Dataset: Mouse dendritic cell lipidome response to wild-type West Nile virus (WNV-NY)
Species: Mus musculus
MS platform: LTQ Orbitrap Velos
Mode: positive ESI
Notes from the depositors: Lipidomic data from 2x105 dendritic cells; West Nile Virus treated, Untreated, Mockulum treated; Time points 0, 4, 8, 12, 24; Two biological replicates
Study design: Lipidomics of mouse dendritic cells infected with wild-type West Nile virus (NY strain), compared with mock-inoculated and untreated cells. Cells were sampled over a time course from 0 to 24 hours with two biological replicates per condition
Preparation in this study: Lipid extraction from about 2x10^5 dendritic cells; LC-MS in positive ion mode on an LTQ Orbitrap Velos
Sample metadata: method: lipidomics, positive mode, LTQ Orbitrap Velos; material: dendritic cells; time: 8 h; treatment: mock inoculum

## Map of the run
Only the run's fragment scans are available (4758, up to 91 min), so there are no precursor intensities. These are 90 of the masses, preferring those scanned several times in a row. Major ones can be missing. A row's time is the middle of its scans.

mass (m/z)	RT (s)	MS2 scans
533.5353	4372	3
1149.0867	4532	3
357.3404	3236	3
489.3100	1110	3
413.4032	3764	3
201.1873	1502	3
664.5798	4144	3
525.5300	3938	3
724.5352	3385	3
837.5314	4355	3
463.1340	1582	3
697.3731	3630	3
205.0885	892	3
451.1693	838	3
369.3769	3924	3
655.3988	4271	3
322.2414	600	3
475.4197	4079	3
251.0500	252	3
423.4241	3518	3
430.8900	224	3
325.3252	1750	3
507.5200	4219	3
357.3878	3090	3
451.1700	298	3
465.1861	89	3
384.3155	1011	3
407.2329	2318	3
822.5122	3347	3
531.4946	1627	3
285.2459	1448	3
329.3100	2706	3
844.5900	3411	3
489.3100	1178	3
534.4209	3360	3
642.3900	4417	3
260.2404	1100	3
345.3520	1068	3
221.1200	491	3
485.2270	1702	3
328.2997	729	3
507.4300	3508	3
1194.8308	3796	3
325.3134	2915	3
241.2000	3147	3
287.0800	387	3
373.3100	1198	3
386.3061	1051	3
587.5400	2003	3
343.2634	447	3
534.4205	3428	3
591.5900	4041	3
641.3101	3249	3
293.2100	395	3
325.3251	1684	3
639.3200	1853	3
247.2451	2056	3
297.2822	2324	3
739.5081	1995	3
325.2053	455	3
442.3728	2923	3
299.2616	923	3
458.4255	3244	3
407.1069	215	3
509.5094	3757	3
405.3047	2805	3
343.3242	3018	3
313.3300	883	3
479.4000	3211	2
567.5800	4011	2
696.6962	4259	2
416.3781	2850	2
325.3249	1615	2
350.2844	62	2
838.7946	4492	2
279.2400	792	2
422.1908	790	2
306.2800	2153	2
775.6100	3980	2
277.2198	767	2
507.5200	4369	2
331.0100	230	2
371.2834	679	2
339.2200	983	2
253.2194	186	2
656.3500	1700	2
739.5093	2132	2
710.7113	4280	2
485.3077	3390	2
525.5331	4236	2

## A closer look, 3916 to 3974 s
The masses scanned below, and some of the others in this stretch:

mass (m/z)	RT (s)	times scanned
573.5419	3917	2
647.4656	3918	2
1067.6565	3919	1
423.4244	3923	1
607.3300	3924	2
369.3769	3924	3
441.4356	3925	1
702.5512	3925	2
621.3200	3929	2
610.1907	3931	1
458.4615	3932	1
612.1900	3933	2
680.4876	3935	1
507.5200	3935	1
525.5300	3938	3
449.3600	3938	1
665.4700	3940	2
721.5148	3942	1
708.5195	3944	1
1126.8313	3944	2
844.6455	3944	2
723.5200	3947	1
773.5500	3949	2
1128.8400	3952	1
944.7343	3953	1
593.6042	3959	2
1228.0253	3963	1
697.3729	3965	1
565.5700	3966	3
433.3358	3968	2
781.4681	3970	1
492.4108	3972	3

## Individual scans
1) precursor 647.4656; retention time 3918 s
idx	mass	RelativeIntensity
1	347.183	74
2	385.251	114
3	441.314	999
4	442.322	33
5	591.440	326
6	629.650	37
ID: Ion formula C42H64O3P+; adduct and structure open. A better scan would help confirm this.

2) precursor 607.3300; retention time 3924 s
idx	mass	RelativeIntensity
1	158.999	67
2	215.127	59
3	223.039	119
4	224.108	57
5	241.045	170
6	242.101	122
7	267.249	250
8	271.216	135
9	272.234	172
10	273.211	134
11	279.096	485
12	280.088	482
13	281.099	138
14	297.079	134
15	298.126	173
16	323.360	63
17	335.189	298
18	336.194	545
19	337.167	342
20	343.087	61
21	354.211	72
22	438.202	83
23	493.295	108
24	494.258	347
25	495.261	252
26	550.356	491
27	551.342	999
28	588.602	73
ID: Tentative composition C33H51O6P2+. The selected precursor is its M+2 isotope peak.

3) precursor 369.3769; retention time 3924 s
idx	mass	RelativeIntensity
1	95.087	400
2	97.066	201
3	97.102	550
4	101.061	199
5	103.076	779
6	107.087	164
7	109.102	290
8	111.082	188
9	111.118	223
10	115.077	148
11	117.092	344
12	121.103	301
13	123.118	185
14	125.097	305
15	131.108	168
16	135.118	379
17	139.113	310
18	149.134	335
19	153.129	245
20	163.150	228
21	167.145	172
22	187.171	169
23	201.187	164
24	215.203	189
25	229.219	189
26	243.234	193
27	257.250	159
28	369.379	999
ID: Tentative composition C24H49O2+. Likely class: Fatty Acyls.
Assigned peaks:
- 95.087 C7H11+
- 97.066 C6H9O+
- 97.102 C7H13+
- 101.061 C5H9O2+
- 103.076 C5H11O2+
- 107.087 C8H11+
- 109.102 C8H13+
- 111.082 C7H11O+
- 111.118 C8H15+
- 115.077 C6H11O2+
- 117.092 C6H13O2+
- 121.103 C9H13+
- 123.118 C9H15+
- 125.097 C8H13O+
- 131.108 C7H15O2+
- 135.118 C10H15+
- 139.113 C9H15O+
- 149.134 C11H17+
- 153.129 C10H17O+
- 163.150 C12H19+
- 167.145 C11H19O+
- 187.171 C11H23O2+
- 201.187 C12H25O2+
- 215.203 C13H27O2+
- 229.219 C14H29O2+
- 243.234 C15H31O2+
- 257.250 C16H33O2+
- 369.379 precursor

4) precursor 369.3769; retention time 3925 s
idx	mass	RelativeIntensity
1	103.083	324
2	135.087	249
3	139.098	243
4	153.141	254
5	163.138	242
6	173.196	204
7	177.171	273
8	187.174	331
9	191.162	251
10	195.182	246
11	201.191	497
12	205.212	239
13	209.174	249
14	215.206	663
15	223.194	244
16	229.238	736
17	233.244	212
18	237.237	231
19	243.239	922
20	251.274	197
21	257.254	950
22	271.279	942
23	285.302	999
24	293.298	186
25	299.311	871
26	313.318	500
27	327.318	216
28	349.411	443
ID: Tentative composition C24H49O2+. A better scan would help confirm this. Some main peaks are unassigned, so the spectrum may be mixed.

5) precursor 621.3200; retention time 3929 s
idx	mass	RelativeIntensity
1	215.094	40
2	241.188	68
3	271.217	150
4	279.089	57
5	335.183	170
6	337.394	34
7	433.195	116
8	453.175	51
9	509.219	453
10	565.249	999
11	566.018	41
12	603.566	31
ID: C33H51O7P2+; most likely C33H50O7P2 as [M+H]+. No structure assigned. Likely class: Benzene and substituted derivatives. A better scan would help confirm this.
Chance of each structure for C33H50O7P2 [M+H]+:
- CC(C)(C)c1ccc(OP2OCC3(CO2)COP(=O)(Oc2ccc(C(C)(C)C)cc2C(C)(C)C)OC3)c(C(C)(C)C)c1: 29%
- CC(C)(C)c1ccc(OP2(=O)OCC3(CO2)COP(=O)(c2ccc(C(C)(C)C)cc2C(C)(C)C)OC3)c(C(C)(C)C)c1 (in silico): 3%
- other: 68%
Assigned peaks:
- 433.195 C20H35O6P2+
- 565.249 C29H43O7P2+ loss of C4H8

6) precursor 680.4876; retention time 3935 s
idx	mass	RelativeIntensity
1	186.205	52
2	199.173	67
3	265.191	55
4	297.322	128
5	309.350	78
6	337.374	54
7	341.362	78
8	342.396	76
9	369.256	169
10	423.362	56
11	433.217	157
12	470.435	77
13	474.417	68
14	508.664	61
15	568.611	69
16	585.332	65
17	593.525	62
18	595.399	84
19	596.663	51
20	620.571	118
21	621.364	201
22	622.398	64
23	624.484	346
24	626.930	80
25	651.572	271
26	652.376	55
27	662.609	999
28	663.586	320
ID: Tentative composition C42H67NO4P+. Another ion of the same compound would help confirm this. Some main peaks are unassigned, so the spectrum may be mixed.

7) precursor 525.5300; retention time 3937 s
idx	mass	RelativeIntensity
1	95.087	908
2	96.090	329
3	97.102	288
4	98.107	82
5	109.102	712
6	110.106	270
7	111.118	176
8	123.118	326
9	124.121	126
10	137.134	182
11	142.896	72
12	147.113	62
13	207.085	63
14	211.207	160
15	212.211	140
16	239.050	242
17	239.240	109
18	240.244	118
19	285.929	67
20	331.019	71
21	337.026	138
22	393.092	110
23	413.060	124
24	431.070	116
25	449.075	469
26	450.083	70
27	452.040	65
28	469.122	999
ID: Reads as inorganic or metal-containing ion. A better scan would help confirm this.

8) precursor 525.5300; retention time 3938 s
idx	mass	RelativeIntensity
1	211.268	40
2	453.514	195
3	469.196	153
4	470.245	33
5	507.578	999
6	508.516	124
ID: Reads as inorganic or metal-containing ion.

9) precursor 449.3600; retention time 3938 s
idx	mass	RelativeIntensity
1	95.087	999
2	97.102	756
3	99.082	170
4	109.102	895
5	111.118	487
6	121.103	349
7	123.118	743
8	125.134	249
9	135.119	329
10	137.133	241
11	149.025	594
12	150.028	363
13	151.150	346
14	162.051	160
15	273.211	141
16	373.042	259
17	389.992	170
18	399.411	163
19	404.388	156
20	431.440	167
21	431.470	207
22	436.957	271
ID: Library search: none. Formula: undetermined. Fragments with one fitting formula: 151.150 C11H19+, 135.119 C10H15+, 125.134 C9H17+, 121.103 C9H13+, 111.118 C8H15+, 97.102 C7H13+.

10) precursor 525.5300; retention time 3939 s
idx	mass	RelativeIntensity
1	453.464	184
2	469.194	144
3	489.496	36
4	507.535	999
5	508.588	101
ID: Reads as inorganic or metal-containing ion. A better scan would help confirm this.

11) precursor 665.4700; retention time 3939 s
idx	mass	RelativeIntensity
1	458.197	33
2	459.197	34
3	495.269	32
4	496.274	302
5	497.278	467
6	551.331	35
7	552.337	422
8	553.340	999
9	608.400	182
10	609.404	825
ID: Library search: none. Ranked ion formulas (unconfirmed): C38H65O9+, score 0.18.

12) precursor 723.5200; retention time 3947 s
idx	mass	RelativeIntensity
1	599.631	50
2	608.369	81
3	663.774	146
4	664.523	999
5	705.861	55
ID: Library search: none. Ranked ion formulas (unconfirmed): C38H76O10P+, score 0.12.

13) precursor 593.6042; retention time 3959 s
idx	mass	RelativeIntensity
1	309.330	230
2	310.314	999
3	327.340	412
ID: [M+H]+ of C38H76N2O2; probably CCCCCCCCCCCCCCCCCC(=O)NCCNC(=O)CCCCCCCCCCCCCCCCC or a near isomer. Likely class: Fatty Acyls.
Assigned peaks:
- 309.330 C20H41N2+
- 310.314 C20H40NO+
- 327.340 C20H43N2O+

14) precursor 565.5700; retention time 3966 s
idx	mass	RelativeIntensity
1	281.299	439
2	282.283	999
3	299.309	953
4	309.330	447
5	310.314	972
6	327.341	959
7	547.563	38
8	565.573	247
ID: [M+H]+ of C36H72N2O2; probably N-[2-(hexadecanoylamino)ethyl]octadecanamide, CCCCCCCCCCCCCCCCCC(=O)NCCNC(=O)CCCCCCCCCCCCCCC or a near isomer. Likely class: Fatty Acyls.
Assigned peaks:
- 281.299 C18H37N2+
- 282.283 C18H36NO+
- 299.309 C18H39N2O+
- 309.330 C20H41N2+
- 310.314 C20H40NO+
- 327.341 C20H43N2O+
- 565.573 precursor

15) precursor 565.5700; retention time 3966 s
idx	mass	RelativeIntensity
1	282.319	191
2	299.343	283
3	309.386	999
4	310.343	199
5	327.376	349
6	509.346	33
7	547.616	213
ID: Ion formula C36H73N2O2+; adduct and structure open. A better scan would help confirm this. Some main peaks are unassigned, so the spectrum may be mixed.

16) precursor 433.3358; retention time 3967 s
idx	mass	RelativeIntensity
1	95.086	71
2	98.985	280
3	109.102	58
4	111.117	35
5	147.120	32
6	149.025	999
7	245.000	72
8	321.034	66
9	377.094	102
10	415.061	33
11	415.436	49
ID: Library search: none. Ranked ion formulas (unconfirmed): C27H45O4+, score 0.39.

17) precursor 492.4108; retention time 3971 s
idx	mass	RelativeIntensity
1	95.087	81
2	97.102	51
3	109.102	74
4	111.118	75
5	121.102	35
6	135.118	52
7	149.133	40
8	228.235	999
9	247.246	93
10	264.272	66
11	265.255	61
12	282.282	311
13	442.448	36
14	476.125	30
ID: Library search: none. Ranked ion formulas (unconfirmed): C30H54NO4+, score 0.33; C27H58NO4S+, score 0.24. Fragments with one fitting formula: 111.118 C8H15+, 109.102 C8H13+, 97.102 C7H13+.

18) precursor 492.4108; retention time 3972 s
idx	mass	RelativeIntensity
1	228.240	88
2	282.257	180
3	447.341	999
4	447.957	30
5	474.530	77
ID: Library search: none. Ranked ion formulas (unconfirmed): C30H54NO4+, score 0.22.

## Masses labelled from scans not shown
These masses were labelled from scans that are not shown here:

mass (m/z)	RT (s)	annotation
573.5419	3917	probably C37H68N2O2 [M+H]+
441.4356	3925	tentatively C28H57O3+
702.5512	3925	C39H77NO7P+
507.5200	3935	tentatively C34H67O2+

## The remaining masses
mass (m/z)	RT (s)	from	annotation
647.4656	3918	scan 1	probably C42H64O3P+
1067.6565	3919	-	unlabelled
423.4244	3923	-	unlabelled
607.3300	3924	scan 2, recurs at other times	perhaps an isotope peak of C33H51O6P2+ (perhaps background, or a peak's tail)
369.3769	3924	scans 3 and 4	tentatively C24H49O2+
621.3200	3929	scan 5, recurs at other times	probably C33H50O7P2 [M+H]+ (perhaps background, or a peak's tail)
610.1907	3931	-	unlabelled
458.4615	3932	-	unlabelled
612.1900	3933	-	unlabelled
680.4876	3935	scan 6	tentatively C42H67NO4P+ (the spectrum may be mixed)
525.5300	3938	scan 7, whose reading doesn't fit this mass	unlabelled
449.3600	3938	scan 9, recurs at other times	unlabelled (perhaps background, or a peak's tail)
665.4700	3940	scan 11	unlabelled
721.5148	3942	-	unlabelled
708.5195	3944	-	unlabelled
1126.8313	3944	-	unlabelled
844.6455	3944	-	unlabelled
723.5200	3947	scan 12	unlabelled
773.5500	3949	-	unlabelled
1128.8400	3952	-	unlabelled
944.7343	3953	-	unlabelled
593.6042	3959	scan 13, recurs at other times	likely CCCCCCCCCCCCCCCCCC(=O)NCCNC(=O)CCCCCCCCCCCCCCCCC or an isomer, C38H76N2O2 [M+H]+, usually a lab contaminant (perhaps background, or a peak's tail)
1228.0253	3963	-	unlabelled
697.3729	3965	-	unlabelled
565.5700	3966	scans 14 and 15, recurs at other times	likely N-[2-(hexadecanoylamino)ethyl]octadecanamide or an isomer, C36H72N2O2 [M+H]+, usually a lab contaminant (perhaps background, or a peak's tail)
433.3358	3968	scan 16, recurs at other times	unlabelled (perhaps background, or a peak's tail)
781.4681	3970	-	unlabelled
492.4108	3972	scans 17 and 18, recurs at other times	unlabelled (perhaps background, or a peak's tail)